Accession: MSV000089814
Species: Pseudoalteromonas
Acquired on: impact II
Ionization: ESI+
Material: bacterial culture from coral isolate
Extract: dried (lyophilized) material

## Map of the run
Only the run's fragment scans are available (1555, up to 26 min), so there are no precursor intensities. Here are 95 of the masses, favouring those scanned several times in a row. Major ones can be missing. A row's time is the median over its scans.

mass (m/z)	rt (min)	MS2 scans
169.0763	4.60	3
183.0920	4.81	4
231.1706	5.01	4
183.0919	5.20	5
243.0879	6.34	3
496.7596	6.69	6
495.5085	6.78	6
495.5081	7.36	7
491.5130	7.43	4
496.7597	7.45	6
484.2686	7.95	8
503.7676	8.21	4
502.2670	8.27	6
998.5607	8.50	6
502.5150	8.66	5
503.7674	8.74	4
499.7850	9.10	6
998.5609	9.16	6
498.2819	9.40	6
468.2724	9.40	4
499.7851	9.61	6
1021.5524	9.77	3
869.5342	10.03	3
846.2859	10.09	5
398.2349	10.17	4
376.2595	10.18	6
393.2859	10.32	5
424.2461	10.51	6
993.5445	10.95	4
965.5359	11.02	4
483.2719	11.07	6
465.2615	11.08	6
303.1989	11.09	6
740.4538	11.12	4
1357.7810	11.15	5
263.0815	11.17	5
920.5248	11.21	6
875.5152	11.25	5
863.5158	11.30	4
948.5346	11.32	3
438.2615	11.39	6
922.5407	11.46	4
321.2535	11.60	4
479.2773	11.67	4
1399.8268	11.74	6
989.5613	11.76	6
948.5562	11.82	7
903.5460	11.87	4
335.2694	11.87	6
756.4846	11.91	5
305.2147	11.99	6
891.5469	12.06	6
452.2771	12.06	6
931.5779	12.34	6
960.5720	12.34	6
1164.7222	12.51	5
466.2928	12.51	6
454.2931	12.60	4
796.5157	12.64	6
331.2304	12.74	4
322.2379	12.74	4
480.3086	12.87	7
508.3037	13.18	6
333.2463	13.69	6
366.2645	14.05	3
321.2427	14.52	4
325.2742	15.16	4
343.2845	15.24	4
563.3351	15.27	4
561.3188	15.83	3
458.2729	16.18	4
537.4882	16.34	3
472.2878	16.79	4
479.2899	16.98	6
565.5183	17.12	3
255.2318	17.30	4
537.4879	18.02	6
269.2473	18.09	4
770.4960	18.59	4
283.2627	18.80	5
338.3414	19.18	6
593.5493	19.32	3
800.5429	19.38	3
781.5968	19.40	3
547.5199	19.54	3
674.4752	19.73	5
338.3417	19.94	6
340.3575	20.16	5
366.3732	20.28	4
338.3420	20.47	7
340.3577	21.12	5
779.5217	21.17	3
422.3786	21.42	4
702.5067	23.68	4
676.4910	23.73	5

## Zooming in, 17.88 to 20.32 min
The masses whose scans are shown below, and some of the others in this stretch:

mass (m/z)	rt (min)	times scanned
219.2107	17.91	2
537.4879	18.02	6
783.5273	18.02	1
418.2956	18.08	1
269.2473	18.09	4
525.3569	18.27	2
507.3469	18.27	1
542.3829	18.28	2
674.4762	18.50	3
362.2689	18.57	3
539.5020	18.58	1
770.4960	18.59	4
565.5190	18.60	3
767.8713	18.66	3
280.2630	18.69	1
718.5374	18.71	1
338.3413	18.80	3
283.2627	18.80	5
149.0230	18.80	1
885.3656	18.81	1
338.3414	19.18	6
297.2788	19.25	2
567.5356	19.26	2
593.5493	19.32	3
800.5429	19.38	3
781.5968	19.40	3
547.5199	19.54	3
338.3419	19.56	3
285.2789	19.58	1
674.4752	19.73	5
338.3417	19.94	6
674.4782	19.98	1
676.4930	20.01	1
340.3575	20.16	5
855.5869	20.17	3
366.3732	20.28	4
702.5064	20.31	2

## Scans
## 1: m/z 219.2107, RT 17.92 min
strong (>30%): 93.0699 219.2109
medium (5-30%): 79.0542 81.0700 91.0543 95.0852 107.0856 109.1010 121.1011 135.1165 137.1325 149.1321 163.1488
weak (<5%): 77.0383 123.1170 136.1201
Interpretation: The ion is C16H27+. Confidence 0.99.
Fragment ions: 219.2109 = C16H27+ precursor | 163.1488 = C12H19+ (loss of C4H8) | 149.1321 = C11H17+ (loss of C5H10) | 137.1325 = C10H17+ (loss of C6H10) | 135.1165 = C10H15+ (loss of C6H12) | 123.1170 = C9H15+ (loss of C7H12) | 121.1011 = C9H13+ (loss of C7H14) | 109.1010 = C8H13+ (loss of C8H14) | 107.0856 = C8H11+ (loss of C8H16) | 95.0852 = C7H11+ (loss of C9H16) | 93.0699 = C7H9+ (loss of C9H18) | 91.0543 = C7H7+ (loss of C9H20) | 81.0700 = C6H9+ (loss of C10H18) | 79.0542 = C6H7+ (loss of C10H20) | 77.0383 = C6H5+ (loss of C10H22)

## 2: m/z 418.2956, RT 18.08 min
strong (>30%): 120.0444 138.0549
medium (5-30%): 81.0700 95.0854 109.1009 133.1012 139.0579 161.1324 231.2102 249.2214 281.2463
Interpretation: Ion C25H40NO4+, likely [M+H]+ of C25H39NO4; structure open. Confidence 0.91. Likely class: Benzene and substituted derivatives.
Fragment ions: 281.2463 = C18H33O2+ (loss of C7H7NO2) | 249.2214 = C17H29O+ (loss of C8H11NO3) | 231.2102 = C17H27+ (loss of C8H13NO4) | 161.1324 = C12H17+ | 138.0549 = C7H8NO2+ | 133.1012 = C10H13+ | 120.0444 = C7H6NO+ | 109.1009 = C8H13+ | 95.0854 = C7H11+ | 81.0700 = C6H9+

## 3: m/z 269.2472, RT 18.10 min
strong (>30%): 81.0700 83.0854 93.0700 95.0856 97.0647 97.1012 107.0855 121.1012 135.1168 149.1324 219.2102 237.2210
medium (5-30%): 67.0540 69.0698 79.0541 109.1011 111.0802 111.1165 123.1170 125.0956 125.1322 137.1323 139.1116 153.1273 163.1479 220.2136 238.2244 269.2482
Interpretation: The ion is C17H33O2+. Confidence 1.00. Likely class: Fatty Acyls. May be an in-source fragment.
Fragment ions: 269.2482 = C17H33O2+ precursor | 237.2210 = C16H29O+ (loss of CH4O) | 219.2102 = C16H27+ | 153.1273 = C10H17O+ (loss of C7H16O) | 139.1116 = C9H15O+ (loss of C8H18O) | 137.1323 = C10H17+ (loss of C7H16O2) | 135.1168 = C10H15+ | 125.1322 = C9H17+ (loss of C8H16O2) | 125.0956 = C8H13O+ (loss of C9H20O) | 123.1170 = C9H15+ (loss of C8H18O2) | 121.1012 = C9H13+ | 111.1165 = C8H15+ (loss of C9H18O2) | 111.0802 = C7H11O+ (loss of C10H22O) | 109.1011 = C8H13+ (loss of C9H20O2) | 107.0855 = C8H11+ | 97.1012 = C7H13+ (loss of C10H20O2) | 97.0647 = C6H9O+ (loss of C11H24O) | 95.0856 = C7H11+ (loss of C10H22O2) | 93.0700 = C7H9+ | 83.0854 = C6H11+ (loss of C11H22O2) | 81.0700 = C6H9+ (loss of C11H24O2) | 79.0541 = C6H7+ | 69.0698 = C5H9+ | 67.0540 = C5H7+

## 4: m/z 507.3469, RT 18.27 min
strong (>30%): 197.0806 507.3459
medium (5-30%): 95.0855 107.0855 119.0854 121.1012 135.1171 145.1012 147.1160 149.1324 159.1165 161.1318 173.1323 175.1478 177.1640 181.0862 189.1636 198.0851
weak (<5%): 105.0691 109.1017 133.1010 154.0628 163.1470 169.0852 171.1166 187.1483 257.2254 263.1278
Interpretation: Level 4: C33H47O4+.
Fragment ions: 507.3459 = C33H47O4+ precursor | 263.1278 = C15H19O4+ | 257.2254 = C19H29+ | 197.0806 = C10H13O4+ | 189.1636 = C14H21+ | 187.1483 = C14H19+ | 181.0862 = C10H13O3+ | 177.1640 = C13H21+ | 175.1478 = C13H19+ | 173.1323 = C13H17+ | 161.1318 = C12H17+ | 159.1165 = C12H15+ | 149.1324 = C11H17+ | 147.1160 = C11H15+ | 145.1012 = C11H13+ | 135.1171 = C10H15+ | 133.1010 = C10H13+ | 121.1012 = C9H13+ | 119.0854 = C9H11+ | 107.0855 = C8H11+ | 95.0855 = C7H11+

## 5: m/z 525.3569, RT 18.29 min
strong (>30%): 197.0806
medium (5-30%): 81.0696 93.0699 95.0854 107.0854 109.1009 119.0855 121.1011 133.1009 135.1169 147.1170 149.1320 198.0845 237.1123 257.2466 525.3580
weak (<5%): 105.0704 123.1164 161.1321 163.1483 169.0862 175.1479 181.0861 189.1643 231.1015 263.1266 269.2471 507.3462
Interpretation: Best ion formula, uncertain: C33H49O5+. This ion alone may not settle the call. Confidence 0.79.
Fragment ions: 525.3580 = C33H49O5+ precursor | 507.3462 = C33H47O4+ (loss of H2O) | 269.2471 = C17H33O2+ | 263.1266 = C15H19O4+ | 257.2466 = C16H33O2+ | 237.1123 = C13H17O4+ | 231.1015 = C14H15O3+ | 197.0806 = C10H13O4+ | 189.1643 = C14H21+ | 181.0861 = C10H13O3+ | 169.0862 = C9H13O3+ | 161.1321 = C12H17+ | 149.1320 = C11H17+ | 147.1170 = C11H15+ | 135.1169 = C10H15+ | 133.1009 = C10H13+ | 121.1011 = C9H13+ | 119.0855 = C9H11+ | 109.1009 = C8H13+ | 107.0854 = C8H11+ | 95.0854 = C7H11+ | 93.0699 = C7H9+ | 81.0696 = C6H9+

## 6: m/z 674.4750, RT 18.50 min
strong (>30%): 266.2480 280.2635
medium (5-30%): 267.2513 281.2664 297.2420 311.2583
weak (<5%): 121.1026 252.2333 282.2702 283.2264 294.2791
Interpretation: The ion is C36H69NO8P+. Confidence 0.97. Likely class: Glycerophospholipids.
Fragment ions: 311.2583 = C19H35O3+ | 297.2420 = C18H33O3+ | 294.2791 = C19H36NO+ | 280.2635 = C18H34NO+ | 266.2480 = C17H32NO+ | 252.2333 = C16H30NO+

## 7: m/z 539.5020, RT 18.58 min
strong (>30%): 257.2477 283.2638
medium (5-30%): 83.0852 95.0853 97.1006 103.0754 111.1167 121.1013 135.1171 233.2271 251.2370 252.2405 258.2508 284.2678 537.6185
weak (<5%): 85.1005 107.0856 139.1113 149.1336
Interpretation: The ion is C34H67O4+. Confidence 0.91. Likely class: Fatty Acyls.
Fragment ions: 283.2638 = C18H35O2+ | 257.2477 = C16H33O2+ | 251.2370 = C17H31O+ | 233.2271 = C17H29+ | 135.1171 = C10H15+ | 121.1013 = C9H13+ | 111.1167 = C8H15+ | 107.0856 = C8H11+ | 103.0754 = C5H11O2+ | 97.1006 = C7H13+ | 95.0853 = C7H11+ | 85.1005 = C6H13+ | 83.0852 = C6H11+

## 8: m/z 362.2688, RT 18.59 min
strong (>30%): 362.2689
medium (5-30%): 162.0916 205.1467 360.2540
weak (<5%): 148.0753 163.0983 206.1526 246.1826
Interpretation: The ion is C22H36NO3+. Confidence 0.98.
Fragment ions: 362.2689 = C22H36NO3+ precursor | 205.1467 = C13H19NO+• | 163.0983 = C10H13NO+• | 162.0916 = C10H12NO+ | 148.0753 = C9H10NO+

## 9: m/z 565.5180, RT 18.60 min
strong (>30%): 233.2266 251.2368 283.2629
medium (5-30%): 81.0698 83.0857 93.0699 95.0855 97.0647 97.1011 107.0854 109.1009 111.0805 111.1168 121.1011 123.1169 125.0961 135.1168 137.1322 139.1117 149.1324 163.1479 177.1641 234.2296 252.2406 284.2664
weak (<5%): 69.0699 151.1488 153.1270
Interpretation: The ion is C36H69O4+. Confidence 1.00. Likely class: Fatty Acyls.
Fragment ions: 283.2629 = C18H35O2+ | 251.2368 = C17H31O+ | 233.2266 = C17H29+ | 177.1641 = C13H21+ | 163.1479 = C12H19+ | 153.1270 = C10H17O+ | 149.1324 = C11H17+ | 139.1117 = C9H15O+ | 137.1322 = C10H17+ | 135.1168 = C10H15+ | 125.0961 = C8H13O+ | 123.1169 = C9H15+ | 121.1011 = C9H13+ | 111.1168 = C8H15+ | 111.0805 = C7H11O+ | 109.1009 = C8H13+ | 107.0854 = C8H11+ | 97.1011 = C7H13+ | 97.0647 = C6H9O+ | 95.0855 = C7H11+ | 93.0699 = C7H9+ | 83.0857 = C6H11+ | 81.0698 = C6H9+ | 69.0699 = C5H9+

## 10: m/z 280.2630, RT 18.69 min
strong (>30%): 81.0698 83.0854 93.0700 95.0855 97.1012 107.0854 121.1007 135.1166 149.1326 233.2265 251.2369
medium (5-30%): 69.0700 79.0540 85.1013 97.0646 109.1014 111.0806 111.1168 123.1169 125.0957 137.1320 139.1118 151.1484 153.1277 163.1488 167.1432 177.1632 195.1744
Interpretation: The ion is C18H34NO+. May be an in-source fragment. Confidence 0.99.
Fragment ions: 251.2369 = C17H31O+ (loss of CH3N) | 233.2265 = C17H29+ (loss of CH5NO) | 195.1744 = C13H23O+ (loss of C5H11N) | 177.1632 = C13H21+ (loss of C5H13NO) | 167.1432 = C11H19O+ (loss of C7H15N) | 163.1488 = C12H19+ (loss of C6H15NO) | 153.1277 = C10H17O+ (loss of C8H17N) | 151.1484 = C11H19+ (loss of C7H15NO) | 149.1326 = C11H17+ (loss of C7H17NO) | 139.1118 = C9H15O+ (loss of C9H19N) | 137.1320 = C10H17+ (loss of C8H17NO) | 135.1166 = C10H15+ (loss of C8H19NO) | 125.0957 = C8H13O+ (loss of C10H21N) | 123.1169 = C9H15+ (loss of C9H19NO) | 121.1007 = C9H13+ (loss of C9H21NO) | 111.1168 = C8H15+ (loss of C10H19NO) | 111.0806 = C7H11O+ (loss of C11H23N) | 109.1014 = C8H13+ (loss of C10H21NO) | 107.0854 = C8H11+ (loss of C10H23NO) | 97.1012 = C7H13+ (loss of C11H21NO) | 97.0646 = C6H9O+ (loss of C12H25N) | 95.0855 = C7H11+ (loss of C11H23NO) | 93.0700 = C7H9+ (loss of C11H25NO) | 85.1013 = C6H13+ (loss of C12H21NO) | 83.0854 = C6H11+ (loss of C12H23NO) | 81.0698 = C6H9+ (loss of C12H25NO) | 79.0540 = C6H7+ | 69.0700 = C5H9+

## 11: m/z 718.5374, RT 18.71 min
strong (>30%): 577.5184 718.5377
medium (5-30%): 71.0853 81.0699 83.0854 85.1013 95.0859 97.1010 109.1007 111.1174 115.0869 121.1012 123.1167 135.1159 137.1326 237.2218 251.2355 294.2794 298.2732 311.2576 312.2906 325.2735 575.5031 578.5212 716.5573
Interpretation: Fragments are those of a phosphatidylethanolamine. Mass fits PE 34:1, C39H76NO8P, as [M+H]+. Sum composition; the individual chains are not resolved.
Fragment ions: 718.5377 = C39H77NO8P+ precursor | 577.5184 = C37H69O4+ (loss of C2H8NO4P) | 575.5031 = C37H67O4+ | 325.2735 = C20H37O3+ | 312.2906 = C19H38NO2+ | 311.2576 = C19H35O3+ | 298.2732 = C18H36NO2+ | 294.2794 = C19H36NO+ | 237.2218 = C16H29O+ | 137.1326 = C10H17+ | 135.1159 = C10H15+ | 123.1167 = C9H15+ | 121.1012 = C9H13+ | 111.1174 = C8H15+ | 109.1007 = C8H13+ | 97.1010 = C7H13+ | 95.0859 = C7H11+ | 85.1013 = C6H13+ | 83.0854 = C6H11+ | 81.0699 = C6H9+ | 71.0853 = C5H11+

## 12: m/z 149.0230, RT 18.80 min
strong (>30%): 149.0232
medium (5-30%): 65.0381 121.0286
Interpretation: The ion is C8H5O3+. Confidence 1.00.
Fragment ions: 149.0232 = C8H5O3+ precursor | 121.0286 = C7H5O2+ (loss of CO) | 65.0381 = C5H5+ (loss of C3O3)

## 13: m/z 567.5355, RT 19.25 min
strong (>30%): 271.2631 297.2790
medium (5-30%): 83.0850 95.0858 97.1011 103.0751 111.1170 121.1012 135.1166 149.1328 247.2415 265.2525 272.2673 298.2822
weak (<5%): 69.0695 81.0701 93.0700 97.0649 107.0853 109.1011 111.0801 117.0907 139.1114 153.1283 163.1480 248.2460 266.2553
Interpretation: The ion is C36H71O4+. Confidence 0.97.
Fragment ions: 297.2790 = C19H37O2+ | 271.2631 = C17H35O2+ | 265.2525 = C18H33O+ | 247.2415 = C18H31+ | 149.1328 = C11H17+ | 135.1166 = C10H15+ | 121.1012 = C9H13+ | 111.1170 = C8H15+ | 103.0751 = C5H11O2+ | 97.1011 = C7H13+ | 95.0858 = C7H11+ | 83.0850 = C6H11+

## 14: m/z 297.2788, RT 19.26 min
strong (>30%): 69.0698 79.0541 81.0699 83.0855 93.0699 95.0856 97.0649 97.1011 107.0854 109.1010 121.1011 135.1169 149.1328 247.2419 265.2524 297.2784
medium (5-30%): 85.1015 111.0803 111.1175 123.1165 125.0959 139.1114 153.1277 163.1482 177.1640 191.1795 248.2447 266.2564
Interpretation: The ion is C19H37O2+. Confidence 1.00. Likely class: Fatty Acyls.
Fragment ions: 297.2784 = C19H37O2+ precursor | 265.2524 = C18H33O+ (loss of CH4O) | 247.2419 = C18H31+ | 163.1482 = C12H19+ | 153.1277 = C10H17O+ (loss of C9H20O) | 149.1328 = C11H17+ | 139.1114 = C9H15O+ (loss of C10H22O) | 135.1169 = C10H15+ | 125.0959 = C8H13O+ (loss of C11H24O) | 123.1165 = C9H15+ (loss of C10H22O2) | 121.1011 = C9H13+ | 111.1175 = C8H15+ (loss of C11H22O2) | 111.0803 = C7H11O+ (loss of C12H26O) | 109.1010 = C8H13+ (loss of C11H24O2) | 107.0854 = C8H11+ | 97.1011 = C7H13+ | 97.0649 = C6H9O+ | 95.0856 = C7H11+ | 93.0699 = C7H9+ | 85.1015 = C6H13+ | 83.0855 = C6H11+ | 81.0699 = C6H9+ | 79.0541 = C6H7+ | 69.0698 = C5H9+

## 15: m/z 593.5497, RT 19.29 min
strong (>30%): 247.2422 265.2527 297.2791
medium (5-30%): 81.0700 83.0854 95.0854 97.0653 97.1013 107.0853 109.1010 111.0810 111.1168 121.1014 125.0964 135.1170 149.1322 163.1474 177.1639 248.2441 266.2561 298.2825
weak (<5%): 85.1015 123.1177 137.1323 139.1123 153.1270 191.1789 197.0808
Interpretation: The ion is C38H73O4+. Confidence 0.98. Likely class: Fatty Acyls.
Fragment ions: 297.2791 = C19H37O2+ | 265.2527 = C18H33O+ | 247.2422 = C18H31+ | 177.1639 = C13H21+ | 163.1474 = C12H19+ | 153.1270 = C10H17O+ | 149.1322 = C11H17+ | 139.1123 = C9H15O+ | 135.1170 = C10H15+ | 125.0964 = C8H13O+ | 123.1177 = C9H15+ | 121.1014 = C9H13+ | 111.1168 = C8H15+ | 111.0810 = C7H11O+ | 109.1010 = C8H13+ | 107.0853 = C8H11+ | 97.1013 = C7H13+ | 97.0653 = C6H9O+ | 95.0854 = C7H11+ | 83.0854 = C6H11+ | 81.0700 = C6H9+

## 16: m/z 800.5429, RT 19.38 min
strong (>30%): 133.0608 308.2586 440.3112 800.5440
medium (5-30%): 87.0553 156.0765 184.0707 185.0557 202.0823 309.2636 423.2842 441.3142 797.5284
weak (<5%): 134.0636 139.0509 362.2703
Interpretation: Fragments with one fitting formula: 156.0765 C6H10N3O2+, 87.0553 C3H7N2O+.

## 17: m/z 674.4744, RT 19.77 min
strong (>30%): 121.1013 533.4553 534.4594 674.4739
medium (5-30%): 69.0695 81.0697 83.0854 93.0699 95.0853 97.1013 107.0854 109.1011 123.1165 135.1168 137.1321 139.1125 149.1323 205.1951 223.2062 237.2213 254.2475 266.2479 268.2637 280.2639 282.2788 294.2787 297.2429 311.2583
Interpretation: PE 31:2, C36H68NO8P, [M+H]+; phosphatidylethanolamine by its class-specific fragments.
Fragment ions: 674.4739 = C36H69NO8P+ precursor | 533.4553 = C34H61O4+ (loss of C2H8NO4P) | 311.2583 = C19H35O3+ | 297.2429 = C18H33O3+ | 294.2787 = C19H36NO+ | 282.2788 = C18H36NO+ | 280.2639 = C18H34NO+ | 268.2637 = C17H34NO+ | 266.2479 = C17H32NO+ | 254.2475 = C16H32NO+ | 237.2213 = C16H29O+ | 223.2062 = C15H27O+ | 205.1951 = C15H25+ | 149.1323 = C11H17+ | 139.1125 = C9H15O+ | 137.1321 = C10H17+ | 135.1168 = C10H15+ | 123.1165 = C9H15+ | 121.1013 = C9H13+ | 109.1011 = C8H13+ | 107.0854 = C8H11+ | 97.1013 = C7H13+ | 95.0853 = C7H11+ | 93.0699 = C7H9+ | 83.0854 = C6H11+ | 81.0697 = C6H9+ | 69.0695 = C5H9+

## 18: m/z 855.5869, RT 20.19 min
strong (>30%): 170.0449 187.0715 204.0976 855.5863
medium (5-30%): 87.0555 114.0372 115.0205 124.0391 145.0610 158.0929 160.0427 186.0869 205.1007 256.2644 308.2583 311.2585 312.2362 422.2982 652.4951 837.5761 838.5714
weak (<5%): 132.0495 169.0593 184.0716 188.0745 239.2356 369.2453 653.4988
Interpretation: Fragments with one fitting formula: 145.0610 C5H9N2O3+, 87.0555 C3H7N2O+.

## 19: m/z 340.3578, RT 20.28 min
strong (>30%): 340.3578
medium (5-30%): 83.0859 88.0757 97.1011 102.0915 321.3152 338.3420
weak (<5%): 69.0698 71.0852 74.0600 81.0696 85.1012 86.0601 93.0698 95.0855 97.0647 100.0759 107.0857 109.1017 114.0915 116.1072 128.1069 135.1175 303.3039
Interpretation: The ion is C22H46NO+. Confidence 1.00. Likely class: Fatty Acyls.
Fragment ions: 340.3578 = C22H46NO+ precursor | 135.1175 = C10H15+ | 128.1069 = C7H14NO+ | 116.1072 = C6H14NO+ | 114.0915 = C6H12NO+ | 109.1017 = C8H13+ | 107.0857 = C8H11+ | 102.0915 = C5H12NO+ | 100.0759 = C5H10NO+ | 97.1011 = C7H13+ | 97.0647 = C6H9O+ | 95.0855 = C7H11+ | 93.0698 = C7H9+ | 88.0757 = C4H10NO+ | 86.0601 = C4H8NO+ | 85.1012 = C6H13+ | 83.0859 = C6H11+ | 81.0696 = C6H9+ | 74.0600 = C3H8NO+ | 71.0852 = C5H11+ | 69.0698 = C5H9+

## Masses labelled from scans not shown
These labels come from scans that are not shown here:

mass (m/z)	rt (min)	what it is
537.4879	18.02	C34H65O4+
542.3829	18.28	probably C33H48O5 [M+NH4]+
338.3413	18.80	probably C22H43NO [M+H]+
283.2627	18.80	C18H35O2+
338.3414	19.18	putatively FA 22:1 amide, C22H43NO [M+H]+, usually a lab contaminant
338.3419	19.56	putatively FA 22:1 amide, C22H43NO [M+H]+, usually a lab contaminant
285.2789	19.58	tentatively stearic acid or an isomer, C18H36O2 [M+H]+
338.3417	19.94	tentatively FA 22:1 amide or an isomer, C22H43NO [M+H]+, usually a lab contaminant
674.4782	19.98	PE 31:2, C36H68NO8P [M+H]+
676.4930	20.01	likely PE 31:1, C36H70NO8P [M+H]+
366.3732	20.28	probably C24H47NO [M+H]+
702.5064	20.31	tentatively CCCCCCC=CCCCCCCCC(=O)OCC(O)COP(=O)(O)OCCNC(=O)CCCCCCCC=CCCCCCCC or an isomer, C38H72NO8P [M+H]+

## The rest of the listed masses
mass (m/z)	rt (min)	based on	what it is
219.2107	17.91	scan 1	C16H27+
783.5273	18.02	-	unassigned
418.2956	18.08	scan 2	probably C25H39NO4 [M+H]+
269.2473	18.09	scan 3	C17H33O2+
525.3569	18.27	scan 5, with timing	probably [M+H]+ of the molecule that gives 542.3829 (C33H48O5)
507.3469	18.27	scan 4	C33H47O4+
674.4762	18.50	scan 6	C36H69NO8P+
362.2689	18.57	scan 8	C22H36NO3+
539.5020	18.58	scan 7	C34H67O4+
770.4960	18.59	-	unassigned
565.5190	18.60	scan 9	C36H69O4+
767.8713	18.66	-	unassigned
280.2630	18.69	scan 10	C18H34NO+
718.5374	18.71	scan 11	PE 34:1, C39H76NO8P [M+H]+
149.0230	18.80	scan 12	C8H5O3+
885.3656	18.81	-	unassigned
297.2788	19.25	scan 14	C19H37O2+
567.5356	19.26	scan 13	C36H71O4+
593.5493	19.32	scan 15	C38H73O4+
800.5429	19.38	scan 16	unassigned
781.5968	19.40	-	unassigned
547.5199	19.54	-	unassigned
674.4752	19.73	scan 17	PE 31:2, C36H68NO8P [M+H]+
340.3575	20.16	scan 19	C22H46NO+
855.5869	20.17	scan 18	unassigned

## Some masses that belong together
- At 18.28 min, 2 masses probably come from one molecule, C33H48O5: 542.3829 [M+NH4]+ and 525.3569 [M+H]+.